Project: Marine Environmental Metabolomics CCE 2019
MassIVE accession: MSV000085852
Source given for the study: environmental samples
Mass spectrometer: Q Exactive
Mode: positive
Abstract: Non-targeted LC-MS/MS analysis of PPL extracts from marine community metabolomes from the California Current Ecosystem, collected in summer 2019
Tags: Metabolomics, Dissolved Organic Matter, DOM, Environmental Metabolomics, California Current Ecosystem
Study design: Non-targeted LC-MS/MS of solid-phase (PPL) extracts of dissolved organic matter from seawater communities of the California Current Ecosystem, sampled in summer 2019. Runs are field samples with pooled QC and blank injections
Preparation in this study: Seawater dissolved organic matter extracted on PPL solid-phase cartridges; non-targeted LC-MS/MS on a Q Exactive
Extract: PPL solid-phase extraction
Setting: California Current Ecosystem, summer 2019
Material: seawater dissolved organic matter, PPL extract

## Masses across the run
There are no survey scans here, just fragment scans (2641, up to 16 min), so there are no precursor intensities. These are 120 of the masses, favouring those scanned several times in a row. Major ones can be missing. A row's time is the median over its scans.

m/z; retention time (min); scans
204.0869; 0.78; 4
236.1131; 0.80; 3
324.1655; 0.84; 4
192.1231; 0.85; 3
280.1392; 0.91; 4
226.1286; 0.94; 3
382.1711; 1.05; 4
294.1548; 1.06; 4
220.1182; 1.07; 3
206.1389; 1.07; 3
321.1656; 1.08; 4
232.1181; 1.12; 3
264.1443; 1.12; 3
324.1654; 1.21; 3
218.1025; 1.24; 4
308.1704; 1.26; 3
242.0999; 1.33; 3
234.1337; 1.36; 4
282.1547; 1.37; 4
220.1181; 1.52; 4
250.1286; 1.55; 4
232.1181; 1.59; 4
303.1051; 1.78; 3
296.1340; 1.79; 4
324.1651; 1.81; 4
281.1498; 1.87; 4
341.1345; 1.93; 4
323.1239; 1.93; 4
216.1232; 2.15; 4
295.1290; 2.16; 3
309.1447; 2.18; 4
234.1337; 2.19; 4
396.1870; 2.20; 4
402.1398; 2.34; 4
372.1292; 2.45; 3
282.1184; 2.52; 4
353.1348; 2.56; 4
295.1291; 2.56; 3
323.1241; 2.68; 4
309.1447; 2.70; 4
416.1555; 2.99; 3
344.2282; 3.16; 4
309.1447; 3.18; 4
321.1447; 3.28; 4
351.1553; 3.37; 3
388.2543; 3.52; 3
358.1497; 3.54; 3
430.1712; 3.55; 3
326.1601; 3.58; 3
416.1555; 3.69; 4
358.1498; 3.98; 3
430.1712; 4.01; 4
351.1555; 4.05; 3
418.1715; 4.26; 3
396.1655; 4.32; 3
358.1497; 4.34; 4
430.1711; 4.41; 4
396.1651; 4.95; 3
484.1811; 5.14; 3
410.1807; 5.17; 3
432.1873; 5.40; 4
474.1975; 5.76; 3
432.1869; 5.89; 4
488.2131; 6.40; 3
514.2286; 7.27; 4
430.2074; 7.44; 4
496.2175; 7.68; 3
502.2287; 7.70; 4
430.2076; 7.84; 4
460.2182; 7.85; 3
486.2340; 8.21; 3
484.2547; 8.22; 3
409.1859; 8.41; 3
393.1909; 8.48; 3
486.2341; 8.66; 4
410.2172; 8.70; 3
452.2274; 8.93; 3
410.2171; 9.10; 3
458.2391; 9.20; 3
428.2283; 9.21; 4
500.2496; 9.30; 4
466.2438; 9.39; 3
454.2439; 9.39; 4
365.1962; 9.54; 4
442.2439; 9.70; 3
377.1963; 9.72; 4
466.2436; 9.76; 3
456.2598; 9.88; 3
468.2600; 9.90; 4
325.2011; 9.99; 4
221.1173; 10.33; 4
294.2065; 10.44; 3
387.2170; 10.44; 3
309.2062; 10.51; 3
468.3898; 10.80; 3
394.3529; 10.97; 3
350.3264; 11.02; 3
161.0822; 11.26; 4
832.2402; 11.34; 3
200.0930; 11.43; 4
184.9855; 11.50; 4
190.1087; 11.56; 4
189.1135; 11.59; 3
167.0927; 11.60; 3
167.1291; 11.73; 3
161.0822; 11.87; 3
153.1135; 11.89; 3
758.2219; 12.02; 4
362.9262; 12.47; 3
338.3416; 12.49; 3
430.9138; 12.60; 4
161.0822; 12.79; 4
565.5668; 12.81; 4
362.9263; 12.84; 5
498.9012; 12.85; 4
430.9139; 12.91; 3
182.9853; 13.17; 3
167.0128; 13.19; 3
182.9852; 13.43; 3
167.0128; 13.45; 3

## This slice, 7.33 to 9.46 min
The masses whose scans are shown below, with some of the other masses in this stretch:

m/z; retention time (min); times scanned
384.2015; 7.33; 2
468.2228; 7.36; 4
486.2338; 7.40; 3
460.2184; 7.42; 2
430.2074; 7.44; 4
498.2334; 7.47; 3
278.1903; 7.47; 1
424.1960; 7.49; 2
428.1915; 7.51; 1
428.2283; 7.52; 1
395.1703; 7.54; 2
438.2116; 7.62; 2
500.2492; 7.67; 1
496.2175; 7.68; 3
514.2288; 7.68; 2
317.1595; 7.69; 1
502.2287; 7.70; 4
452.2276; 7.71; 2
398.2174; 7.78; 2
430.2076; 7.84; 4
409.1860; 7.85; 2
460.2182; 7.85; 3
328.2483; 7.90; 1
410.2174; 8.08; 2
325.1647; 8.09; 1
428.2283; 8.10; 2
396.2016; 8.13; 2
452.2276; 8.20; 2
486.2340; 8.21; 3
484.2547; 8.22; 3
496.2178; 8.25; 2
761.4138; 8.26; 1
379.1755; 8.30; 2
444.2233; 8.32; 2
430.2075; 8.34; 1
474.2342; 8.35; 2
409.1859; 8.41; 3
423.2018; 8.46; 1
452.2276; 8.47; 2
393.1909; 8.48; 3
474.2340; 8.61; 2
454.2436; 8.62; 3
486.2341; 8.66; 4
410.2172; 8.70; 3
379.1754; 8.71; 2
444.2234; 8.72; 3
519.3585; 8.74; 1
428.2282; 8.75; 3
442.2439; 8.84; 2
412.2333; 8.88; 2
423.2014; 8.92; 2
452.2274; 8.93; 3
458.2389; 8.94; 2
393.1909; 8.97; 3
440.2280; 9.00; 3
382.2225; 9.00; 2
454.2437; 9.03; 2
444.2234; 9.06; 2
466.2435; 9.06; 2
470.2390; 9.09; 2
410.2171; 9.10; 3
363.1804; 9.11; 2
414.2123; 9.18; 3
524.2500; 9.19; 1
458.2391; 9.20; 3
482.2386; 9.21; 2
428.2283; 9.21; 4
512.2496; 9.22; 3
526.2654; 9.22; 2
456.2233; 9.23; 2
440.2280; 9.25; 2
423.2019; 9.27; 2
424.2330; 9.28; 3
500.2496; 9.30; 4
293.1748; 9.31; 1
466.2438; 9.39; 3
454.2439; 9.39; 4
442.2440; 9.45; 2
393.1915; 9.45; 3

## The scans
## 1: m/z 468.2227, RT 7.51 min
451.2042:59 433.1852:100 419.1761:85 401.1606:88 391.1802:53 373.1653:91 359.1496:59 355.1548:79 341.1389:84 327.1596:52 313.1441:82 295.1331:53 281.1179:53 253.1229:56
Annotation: C23H34NO9+; most likely C23H30O9 as [M+NH4]+. No structure assigned.

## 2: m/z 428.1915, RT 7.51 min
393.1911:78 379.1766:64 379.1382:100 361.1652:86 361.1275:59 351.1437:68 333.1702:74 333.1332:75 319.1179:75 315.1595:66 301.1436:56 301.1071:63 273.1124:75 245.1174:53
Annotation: C20H30NO9+; most likely C20H26O9 as [M+NH4]+. No structure assigned.

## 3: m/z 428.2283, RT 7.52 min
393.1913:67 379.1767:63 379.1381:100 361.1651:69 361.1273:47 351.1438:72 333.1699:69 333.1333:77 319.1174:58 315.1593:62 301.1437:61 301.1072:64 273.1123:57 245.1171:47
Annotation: C21H34NO8+; most likely C21H30O8 as [M+NH4]+. No structure assigned.
Peak formulas, by exact mass: m/z 301.1437 C18H21O4+; m/z 315.1593 C19H23O4+; m/z 333.1333 C18H21O6+; m/z 333.1699 C19H25O5+; m/z 351.1438 C18H23O7+; m/z 361.1651 C20H25O6+; m/z 379.1767 C20H27O7+; m/z 393.1913 C21H29O7+ (H2O + NH3 lost)

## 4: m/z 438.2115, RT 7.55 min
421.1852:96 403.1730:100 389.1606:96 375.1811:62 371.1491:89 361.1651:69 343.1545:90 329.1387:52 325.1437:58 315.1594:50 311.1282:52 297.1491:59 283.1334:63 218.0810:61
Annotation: Composition C22H32NO8+; not identified further. Class: Prenol lipids.
Peak formulas, by exact mass: m/z 218.0810 C12H12NO3+; m/z 297.1491 C19H21O3+; m/z 311.1282 C19H19O4+; m/z 315.1594 C19H23O4+ (C3H9NO4 lost); m/z 325.1437 C20H21O4+; m/z 329.1387 C19H21O5+; m/z 343.1545 C20H23O5+; m/z 361.1651 C20H25O6+ (C2H7NO2 lost); m/z 371.1491 C21H23O6+; m/z 375.1811 C21H27O6+ (CH5NO2 lost); m/z 389.1606 C21H25O7+

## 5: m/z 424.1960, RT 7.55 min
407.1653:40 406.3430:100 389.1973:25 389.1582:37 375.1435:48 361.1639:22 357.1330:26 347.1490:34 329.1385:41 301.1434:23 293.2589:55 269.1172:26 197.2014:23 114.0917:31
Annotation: Best ion formula, uncertain: C21H30NO8+.

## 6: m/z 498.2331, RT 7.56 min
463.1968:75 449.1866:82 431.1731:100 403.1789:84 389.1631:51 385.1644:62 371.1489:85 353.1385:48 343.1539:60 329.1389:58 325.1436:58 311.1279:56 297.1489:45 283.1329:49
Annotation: Best ion formula, uncertain: C24H36NO10+.

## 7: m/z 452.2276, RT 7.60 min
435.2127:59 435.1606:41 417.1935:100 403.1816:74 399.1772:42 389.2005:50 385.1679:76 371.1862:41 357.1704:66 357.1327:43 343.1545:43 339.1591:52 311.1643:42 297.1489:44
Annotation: Composition C23H34NO8+; not identified further. Another ion of the same compound would help confirm this.

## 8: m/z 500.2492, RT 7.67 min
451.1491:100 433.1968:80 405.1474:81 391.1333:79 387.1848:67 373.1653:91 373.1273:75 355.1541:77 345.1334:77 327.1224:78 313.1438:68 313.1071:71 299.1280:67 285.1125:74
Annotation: Best ion formula, uncertain: C24H38NO10+. Another ion of the same compound would help confirm this. Much of the strong signal is not assigned to this ion.

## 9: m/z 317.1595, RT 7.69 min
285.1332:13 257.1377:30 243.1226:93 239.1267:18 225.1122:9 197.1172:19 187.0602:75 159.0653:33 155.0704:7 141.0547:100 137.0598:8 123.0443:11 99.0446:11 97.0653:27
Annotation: C15H25O7+; most likely C15H24O7 as [M+H]+. No structure assigned.
Peak formulas, by exact mass: m/z 97.0653 C6H9O+; m/z 99.0446 C5H7O2+; m/z 123.0443 C7H7O2+ (C8H18O5 lost); m/z 137.0598 C8H9O2+ (C7H16O5 lost); m/z 141.0547 C7H9O3+ (C8H16O4 lost); m/z 155.0704 C8H11O3+ (C7H14O4 lost); m/z 159.0653 C7H11O4+ (C8H14O3 lost); m/z 187.0602 C8H11O5+ (C7H14O2 lost); m/z 197.1172 C11H17O3+ (C4H8O4 lost); m/z 225.1122 C12H17O4+ (C3H8O3 lost); m/z 243.1226 C12H19O5+ (C3H6O2 lost)

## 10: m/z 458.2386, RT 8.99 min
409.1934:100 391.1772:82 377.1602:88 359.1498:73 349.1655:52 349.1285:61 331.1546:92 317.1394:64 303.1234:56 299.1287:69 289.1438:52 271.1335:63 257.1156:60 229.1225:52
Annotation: Likely calcium adduct ion: CaC17H39N4O6Na+.

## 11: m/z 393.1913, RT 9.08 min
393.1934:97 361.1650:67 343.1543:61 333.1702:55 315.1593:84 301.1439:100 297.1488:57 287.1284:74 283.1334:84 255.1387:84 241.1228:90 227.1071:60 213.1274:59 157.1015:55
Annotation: Composition C21H29O7+; not identified further.
Peak formulas, by exact mass: m/z 157.1015 C12H13+; m/z 213.1274 C15H17O+ (C6H12O6 lost); m/z 227.1071 C15H15O2+ (C6H14O5 lost); m/z 241.1228 C16H17O2+ (C5H12O5 lost); m/z 255.1387 C17H19O2+ (C4H10O5 lost); m/z 283.1334 C18H19O3+; m/z 287.1284 C17H19O4+ (C4H10O3 lost); m/z 297.1488 C19H21O3+; m/z 301.1439 C18H21O4+ (C3H8O3 lost); m/z 315.1593 C19H23O4+ (C2H6O3 lost); m/z 333.1702 C19H25O5+ (C2H4O2 lost); m/z 343.1543 C20H23O5+; m/z 361.1650 C20H25O6+ (CH4O lost); m/z 393.1934 precursor

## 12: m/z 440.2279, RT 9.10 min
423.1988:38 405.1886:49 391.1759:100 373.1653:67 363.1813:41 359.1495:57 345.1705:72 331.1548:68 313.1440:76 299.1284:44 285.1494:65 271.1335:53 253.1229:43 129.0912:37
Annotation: C22H34NO8+; most likely C22H30O8 as [M+NH4]+. No structure assigned.
Peak formulas, by exact mass: m/z 129.0912 C7H13O2+; m/z 313.1440 C19H21O4+; m/z 331.1548 C19H23O5+; m/z 345.1705 C20H25O5+; m/z 359.1495 C20H23O6+; m/z 363.1813 C20H27O6+ (C2H7NO2 lost); m/z 373.1653 C21H25O6+; m/z 391.1759 C21H27O7+

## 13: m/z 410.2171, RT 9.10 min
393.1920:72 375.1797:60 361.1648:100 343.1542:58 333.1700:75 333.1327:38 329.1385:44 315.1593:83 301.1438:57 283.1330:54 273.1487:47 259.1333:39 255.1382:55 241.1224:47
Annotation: C21H32NO7+; most likely C21H28O7 as [M+NH4]+. No structure assigned.
Peak formulas, by exact mass: m/z 259.1333 C16H19O3+ (C5H13NO4 lost); m/z 273.1487 C17H21O3+ (C4H11NO4 lost); m/z 283.1330 C18H19O3+; m/z 301.1438 C18H21O4+; m/z 315.1593 C19H23O4+; m/z 329.1385 C19H21O5+; m/z 333.1700 C19H25O5+ (C2H7NO2 lost); m/z 343.1542 C20H23O5+; m/z 361.1648 C20H25O6+; m/z 393.1920 C21H29O7+ (NH3 lost)

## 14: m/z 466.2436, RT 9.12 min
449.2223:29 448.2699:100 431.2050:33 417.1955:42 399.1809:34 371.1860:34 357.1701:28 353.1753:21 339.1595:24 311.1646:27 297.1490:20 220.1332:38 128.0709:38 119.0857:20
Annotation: Composition C24H36NO8+; not identified further.
Peak formulas, by exact mass: m/z 119.0857 C9H11+; m/z 220.1332 C13H18NO2+; m/z 339.1595 C21H23O4+; m/z 353.1753 C22H25O4+; m/z 357.1701 C21H25O5+; m/z 371.1860 C22H27O5+; m/z 399.1809 C23H27O6+

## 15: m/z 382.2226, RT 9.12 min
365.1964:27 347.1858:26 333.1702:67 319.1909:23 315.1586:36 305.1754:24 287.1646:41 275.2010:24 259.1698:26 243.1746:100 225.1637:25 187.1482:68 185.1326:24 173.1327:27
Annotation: C20H32NO6+; most likely C20H28O6 as [M+NH4]+. No structure assigned.
Peak formulas, by exact mass: m/z 173.1327 C13H17+; m/z 185.1326 C14H17+ (C6H15NO6 lost); m/z 187.1482 C14H19+ (C6H13NO6 lost); m/z 225.1637 C17H21+; m/z 243.1746 C17H23O+ (C3H9NO5 lost); m/z 259.1698 C17H23O2+ (C3H9NO4 lost); m/z 275.2010 C18H27O2+ (C2H5NO4 lost); m/z 287.1646 C18H23O3+; m/z 305.1754 C18H25O4+ (C2H7NO2 lost); m/z 319.1909 C19H27O4+ (CH5NO2 lost); m/z 333.1702 C19H25O5+; m/z 347.1858 C20H27O5+ (H2O + NH3 lost); m/z 365.1964 C20H29O6+ (NH3 lost)

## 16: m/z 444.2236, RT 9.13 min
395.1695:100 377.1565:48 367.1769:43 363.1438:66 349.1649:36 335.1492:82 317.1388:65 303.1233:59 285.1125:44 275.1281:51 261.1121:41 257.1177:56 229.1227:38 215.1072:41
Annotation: C21H34NO9+; most likely C21H30O9 as [M+NH4]+. No structure assigned.
Peak formulas, by exact mass: m/z 215.1072 C14H15O2+; m/z 229.1227 C15H17O2+; m/z 317.1388 C18H21O5+; m/z 335.1492 C18H23O6+; m/z 349.1649 C19H25O6+; m/z 363.1438 C19H23O7+; m/z 367.1769 C19H27O7+ (C2H7NO2 lost)

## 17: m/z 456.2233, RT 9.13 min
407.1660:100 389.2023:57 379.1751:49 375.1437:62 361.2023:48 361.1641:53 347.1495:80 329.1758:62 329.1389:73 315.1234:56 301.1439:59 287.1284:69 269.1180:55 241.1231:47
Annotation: C22H34NO9+; most likely C22H30O9 as [M+NH4]+. No structure assigned.

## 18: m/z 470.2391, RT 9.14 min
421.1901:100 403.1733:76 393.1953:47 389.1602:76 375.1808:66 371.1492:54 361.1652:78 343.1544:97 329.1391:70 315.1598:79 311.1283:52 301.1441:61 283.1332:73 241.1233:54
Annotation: C23H36NO9+; most likely C23H32O9 as [M+NH4]+. No structure assigned.
Peak formulas, by exact mass: m/z 241.1233 C16H17O2+; m/z 343.1544 C20H23O5+; m/z 361.1652 C20H25O6+; m/z 371.1492 C21H23O6+; m/z 375.1808 C21H27O6+; m/z 389.1602 C21H25O7+

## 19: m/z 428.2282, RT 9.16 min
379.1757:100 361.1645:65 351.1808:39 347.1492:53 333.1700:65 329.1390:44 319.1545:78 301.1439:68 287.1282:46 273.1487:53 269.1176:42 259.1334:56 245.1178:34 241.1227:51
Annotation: C21H34NO8+; most likely C21H30O8 as [M+NH4]+. No structure assigned.
Peak formulas, by exact mass: m/z 301.1439 C18H21O4+; m/z 319.1545 C18H23O5+; m/z 329.1390 C19H21O5+; m/z 333.1700 C19H25O5+; m/z 347.1492 C19H23O6+; m/z 351.1808 C19H27O6+ (C2H7NO2 lost); m/z 379.1757 C20H27O7+

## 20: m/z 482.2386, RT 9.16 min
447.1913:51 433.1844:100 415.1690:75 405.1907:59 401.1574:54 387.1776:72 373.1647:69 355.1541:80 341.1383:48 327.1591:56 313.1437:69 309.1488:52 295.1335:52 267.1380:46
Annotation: C24H36NO9+; most likely C24H32O9 as [M+NH4]+. No structure assigned.

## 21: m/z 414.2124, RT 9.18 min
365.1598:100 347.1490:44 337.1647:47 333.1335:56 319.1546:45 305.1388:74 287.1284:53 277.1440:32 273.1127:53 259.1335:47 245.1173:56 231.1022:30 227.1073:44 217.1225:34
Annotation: C20H32NO8+; most likely C20H28O8 as [M+NH4]+. No structure assigned.
Peak formulas, by exact mass: m/z 217.1225 C14H17O2+ (C6H15NO6 lost); m/z 227.1073 C15H15O2+; m/z 277.1440 C16H21O4+ (C4H11NO4 lost); m/z 287.1284 C17H19O4+; m/z 305.1388 C17H21O5+; m/z 319.1546 C18H23O5+; m/z 333.1335 C18H21O6+; m/z 337.1647 C18H25O6+ (C2H7NO2 lost); m/z 347.1490 C19H23O6+; m/z 365.1598 C19H25O7+

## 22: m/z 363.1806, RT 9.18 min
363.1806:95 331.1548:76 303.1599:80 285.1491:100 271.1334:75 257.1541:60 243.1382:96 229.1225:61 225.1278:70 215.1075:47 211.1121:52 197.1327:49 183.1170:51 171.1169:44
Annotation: Composition C20H27O6+; not identified further.
Peak formulas, by exact mass: m/z 171.1169 C13H15+ (C7H12O6 lost); m/z 183.1170 C14H15+ (C6H12O6 lost); m/z 197.1327 C15H17+ (C5H10O6 lost); m/z 211.1121 C15H15O+ (C5H12O5 lost); m/z 215.1075 C14H15O2+ (C6H12O4 lost); m/z 225.1278 C16H17O+ (C4H10O5 lost); m/z 229.1225 C15H17O2+ (C5H10O4 lost); m/z 243.1382 C16H19O2+ (C4H8O4 lost); m/z 257.1541 C17H21O2+ (C3H6O4 lost); m/z 271.1334 C17H19O3+ (C3H8O3 lost); m/z 285.1491 C18H21O3+ (C2H6O3 lost); m/z 303.1599 C18H23O4+ (C2H4O2 lost); m/z 331.1548 C19H23O5+ (CH4O lost); m/z 363.1806 precursor

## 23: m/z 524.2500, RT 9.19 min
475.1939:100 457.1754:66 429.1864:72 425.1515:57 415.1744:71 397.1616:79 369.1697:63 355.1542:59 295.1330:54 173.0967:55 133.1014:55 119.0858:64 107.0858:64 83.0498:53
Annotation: Best ion formula, uncertain: C26H38NO10+. The call may need more than this one scan.
Peak formulas, by exact mass: m/z 83.0498 C5H7O+; m/z 107.0858 C8H11+; m/z 119.0858 C9H11+; m/z 133.1014 C10H13+; m/z 173.0967 C12H13O+

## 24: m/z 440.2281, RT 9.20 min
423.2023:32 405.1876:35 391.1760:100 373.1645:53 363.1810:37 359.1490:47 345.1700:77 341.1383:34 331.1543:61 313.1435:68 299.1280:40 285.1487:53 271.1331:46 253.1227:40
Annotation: C22H34NO8+; most likely C22H30O8 as [M+NH4]+. No structure assigned.
Peak formulas, by exact mass: m/z 313.1435 C19H21O4+; m/z 331.1543 C19H23O5+; m/z 345.1700 C20H25O5+; m/z 359.1490 C20H23O6+; m/z 363.1810 C20H27O6+ (C2H7NO2 lost); m/z 391.1760 C21H27O7+; m/z 423.2023 C22H31O8+ (NH3 lost)

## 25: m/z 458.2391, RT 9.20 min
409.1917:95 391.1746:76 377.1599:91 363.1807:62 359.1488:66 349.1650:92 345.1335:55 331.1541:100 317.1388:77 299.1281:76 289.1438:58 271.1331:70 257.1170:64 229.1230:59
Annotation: C22H36NO9+; most likely C22H32O9 as [M+NH4]+. No structure assigned.

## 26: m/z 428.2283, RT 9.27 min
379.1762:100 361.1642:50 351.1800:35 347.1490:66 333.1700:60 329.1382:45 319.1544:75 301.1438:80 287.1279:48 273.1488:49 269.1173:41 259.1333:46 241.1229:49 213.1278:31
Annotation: C21H34NO8+; most likely C21H30O8 as [M+NH4]+. No structure assigned.
Peak formulas, by exact mass: m/z 213.1278 C15H17O+; m/z 301.1438 C18H21O4+; m/z 319.1544 C18H23O5+; m/z 333.1700 C19H25O5+; m/z 347.1490 C19H23O6+; m/z 379.1762 C20H27O7+

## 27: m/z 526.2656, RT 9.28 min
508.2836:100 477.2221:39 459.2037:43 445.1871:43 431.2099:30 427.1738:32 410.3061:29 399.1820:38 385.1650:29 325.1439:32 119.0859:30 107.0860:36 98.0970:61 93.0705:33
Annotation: Composition C26H40NO10+; not identified further.
Peak formulas, by exact mass: m/z 93.0705 C7H9+; m/z 107.0860 C8H11+; m/z 119.0859 C9H11+; m/z 399.1820 C23H27O6+; m/z 445.1871 C24H29O8+; m/z 459.2037 C25H31O8+

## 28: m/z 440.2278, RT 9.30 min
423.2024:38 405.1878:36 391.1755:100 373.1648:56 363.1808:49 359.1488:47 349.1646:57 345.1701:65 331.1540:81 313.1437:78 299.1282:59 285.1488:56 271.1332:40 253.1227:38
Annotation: C22H34NO8+; most likely C22H30O8 as [M+NH4]+. No structure assigned.
Peak formulas, by exact mass: m/z 313.1437 C19H21O4+; m/z 331.1540 C19H23O5+; m/z 345.1701 C20H25O5+; m/z 349.1646 C19H25O6+ (C3H9NO2 lost); m/z 363.1808 C20H27O6+ (C2H7NO2 lost); m/z 373.1648 C21H25O6+; m/z 391.1755 C21H27O7+; m/z 423.2024 C22H31O8+ (NH3 lost)

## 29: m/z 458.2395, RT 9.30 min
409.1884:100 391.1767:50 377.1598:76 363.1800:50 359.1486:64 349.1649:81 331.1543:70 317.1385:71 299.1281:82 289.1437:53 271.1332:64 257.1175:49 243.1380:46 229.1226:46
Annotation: C22H36NO9+; most likely C22H32O9 as [M+NH4]+. No structure assigned.
Peak formulas, by exact mass: m/z 229.1226 C15H17O2+; m/z 243.1380 C16H19O2+; m/z 331.1543 C19H23O5+; m/z 349.1649 C19H25O6+; m/z 377.1598 C20H25O7+; m/z 391.1767 C21H27O7+; m/z 409.1884 C21H29O8+

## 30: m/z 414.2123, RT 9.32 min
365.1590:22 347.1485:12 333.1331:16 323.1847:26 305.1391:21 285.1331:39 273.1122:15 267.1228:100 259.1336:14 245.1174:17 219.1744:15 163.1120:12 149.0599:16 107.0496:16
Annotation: C20H32NO8+; most likely C20H28O8 as [M+NH4]+. No structure assigned.
Peak formulas, by exact mass: m/z 107.0496 C7H7O+; m/z 149.0599 C9H9O2+; m/z 163.1120 C11H15O+; m/z 219.1744 C15H23O+ (C5H9NO7 lost); m/z 267.1228 C14H19O5+ (C6H13NO3 lost); m/z 305.1391 C17H21O5+

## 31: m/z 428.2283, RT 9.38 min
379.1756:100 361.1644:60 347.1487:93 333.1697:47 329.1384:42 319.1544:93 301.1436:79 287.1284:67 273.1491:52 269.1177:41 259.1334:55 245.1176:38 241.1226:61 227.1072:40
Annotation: C21H34NO8+; most likely C21H30O8 as [M+NH4]+. No structure assigned.
Peak formulas, by exact mass: m/z 227.1072 C15H15O2+; m/z 301.1436 C18H21O4+; m/z 319.1544 C18H23O5+; m/z 329.1384 C19H21O5+; m/z 333.1697 C19H25O5+; m/z 379.1756 C20H27O7+

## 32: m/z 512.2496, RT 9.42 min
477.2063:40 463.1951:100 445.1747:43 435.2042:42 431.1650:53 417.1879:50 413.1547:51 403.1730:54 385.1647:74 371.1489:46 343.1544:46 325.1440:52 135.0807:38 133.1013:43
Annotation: C25H38NO10+; most likely C25H34O10 as [M+NH4]+. No structure assigned.
Peak formulas, by exact mass: m/z 133.1013 C10H13+; m/z 135.0807 C9H11O+; m/z 385.1647 C22H25O6+; m/z 435.2042 C23H31O8+ (C2H7NO2 lost)

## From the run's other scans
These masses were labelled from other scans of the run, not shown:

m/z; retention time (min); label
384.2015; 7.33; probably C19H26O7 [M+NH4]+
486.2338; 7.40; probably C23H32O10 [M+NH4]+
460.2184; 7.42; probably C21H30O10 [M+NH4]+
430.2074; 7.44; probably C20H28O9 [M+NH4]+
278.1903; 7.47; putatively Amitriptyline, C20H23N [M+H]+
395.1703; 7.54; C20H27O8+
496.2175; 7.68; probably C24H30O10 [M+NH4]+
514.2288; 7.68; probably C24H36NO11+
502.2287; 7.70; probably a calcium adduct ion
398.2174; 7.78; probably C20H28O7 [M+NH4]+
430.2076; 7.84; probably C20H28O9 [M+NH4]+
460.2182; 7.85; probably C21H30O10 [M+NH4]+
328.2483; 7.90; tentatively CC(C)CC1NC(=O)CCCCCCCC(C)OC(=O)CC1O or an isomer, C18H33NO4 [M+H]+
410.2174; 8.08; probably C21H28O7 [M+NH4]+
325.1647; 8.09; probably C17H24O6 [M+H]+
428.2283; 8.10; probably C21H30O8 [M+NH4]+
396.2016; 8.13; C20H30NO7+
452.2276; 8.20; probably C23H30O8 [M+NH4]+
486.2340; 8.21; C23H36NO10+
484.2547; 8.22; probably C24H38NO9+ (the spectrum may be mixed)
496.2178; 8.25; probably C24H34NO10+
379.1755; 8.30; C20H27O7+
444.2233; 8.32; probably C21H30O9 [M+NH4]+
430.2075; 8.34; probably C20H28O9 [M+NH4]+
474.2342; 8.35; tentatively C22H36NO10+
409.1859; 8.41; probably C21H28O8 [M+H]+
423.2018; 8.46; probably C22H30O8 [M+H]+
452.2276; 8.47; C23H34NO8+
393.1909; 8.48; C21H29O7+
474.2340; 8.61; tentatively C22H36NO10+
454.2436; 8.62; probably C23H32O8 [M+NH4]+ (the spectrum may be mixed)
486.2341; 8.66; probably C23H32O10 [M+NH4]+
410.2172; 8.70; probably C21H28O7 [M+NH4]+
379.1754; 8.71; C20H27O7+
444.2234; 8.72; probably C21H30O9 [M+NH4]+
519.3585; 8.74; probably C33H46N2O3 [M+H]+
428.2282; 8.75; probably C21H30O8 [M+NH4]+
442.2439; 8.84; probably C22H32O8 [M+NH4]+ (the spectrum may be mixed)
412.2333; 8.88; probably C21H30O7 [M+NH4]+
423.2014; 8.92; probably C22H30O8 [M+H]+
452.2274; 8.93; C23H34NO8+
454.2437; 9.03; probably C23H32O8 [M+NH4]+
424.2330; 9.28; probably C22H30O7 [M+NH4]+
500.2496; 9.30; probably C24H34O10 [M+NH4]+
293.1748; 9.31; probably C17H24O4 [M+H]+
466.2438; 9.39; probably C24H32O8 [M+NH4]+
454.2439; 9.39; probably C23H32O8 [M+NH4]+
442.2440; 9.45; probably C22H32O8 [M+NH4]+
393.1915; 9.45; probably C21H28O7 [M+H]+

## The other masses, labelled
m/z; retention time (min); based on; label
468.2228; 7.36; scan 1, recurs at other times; probably C23H30O9 [M+NH4]+ (perhaps background, or a peak's tail)
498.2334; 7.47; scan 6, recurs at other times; tentatively C24H36NO10+ (perhaps background, or a peak's tail)
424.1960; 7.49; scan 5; tentatively C21H30NO8+
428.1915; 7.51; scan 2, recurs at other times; probably C20H26O9 [M+NH4]+ (perhaps background, or a peak's tail)
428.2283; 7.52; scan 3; probably C21H30O8 [M+NH4]+
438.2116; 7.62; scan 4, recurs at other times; C22H32NO8+ (perhaps background, or a peak's tail)
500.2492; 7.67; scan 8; tentatively C24H38NO10+ (the spectrum may be mixed)
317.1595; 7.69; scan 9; probably C15H24O7 [M+H]+
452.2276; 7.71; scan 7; probably C23H34NO8+
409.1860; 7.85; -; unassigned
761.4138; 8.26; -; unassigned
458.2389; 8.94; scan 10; probably a calcium adduct ion
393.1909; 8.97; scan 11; C21H29O7+
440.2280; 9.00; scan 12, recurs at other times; probably C22H30O8 [M+NH4]+ (perhaps background, or a peak's tail)
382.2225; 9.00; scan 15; probably C20H28O6 [M+NH4]+
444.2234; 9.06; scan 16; probably C21H30O9 [M+NH4]+
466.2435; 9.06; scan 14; C24H36NO8+
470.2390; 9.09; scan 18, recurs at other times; probably C23H32O9 [M+NH4]+ (perhaps background, or a peak's tail)
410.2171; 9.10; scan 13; probably C21H28O7 [M+NH4]+
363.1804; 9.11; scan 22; C20H27O6+
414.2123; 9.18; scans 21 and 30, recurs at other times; probably C20H28O8 [M+NH4]+ (perhaps background, or a peak's tail)
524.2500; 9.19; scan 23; tentatively C26H38NO10+
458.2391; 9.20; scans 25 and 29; probably C22H32O9 [M+NH4]+
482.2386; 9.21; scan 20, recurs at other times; probably C24H32O9 [M+NH4]+ (perhaps background, or a peak's tail)
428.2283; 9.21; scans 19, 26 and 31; probably C21H30O8 [M+NH4]+
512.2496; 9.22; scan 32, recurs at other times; probably C25H34O10 [M+NH4]+ (perhaps background, or a peak's tail)
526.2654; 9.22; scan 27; C26H40NO10+
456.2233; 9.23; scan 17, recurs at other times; probably C22H30O9 [M+NH4]+ (perhaps background, or a peak's tail)
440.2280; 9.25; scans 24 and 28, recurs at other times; probably C22H30O8 [M+NH4]+ (perhaps background, or a peak's tail)
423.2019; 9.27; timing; probably [M+H-H2O]+ of the molecule that gives 458.2391 (C22H32O9)

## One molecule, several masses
- At 9.20 min, 2 masses probably come from one molecule, C22H32O9: 458.2391 [M+NH4]+ and 423.2019 [M+H-H2O]+.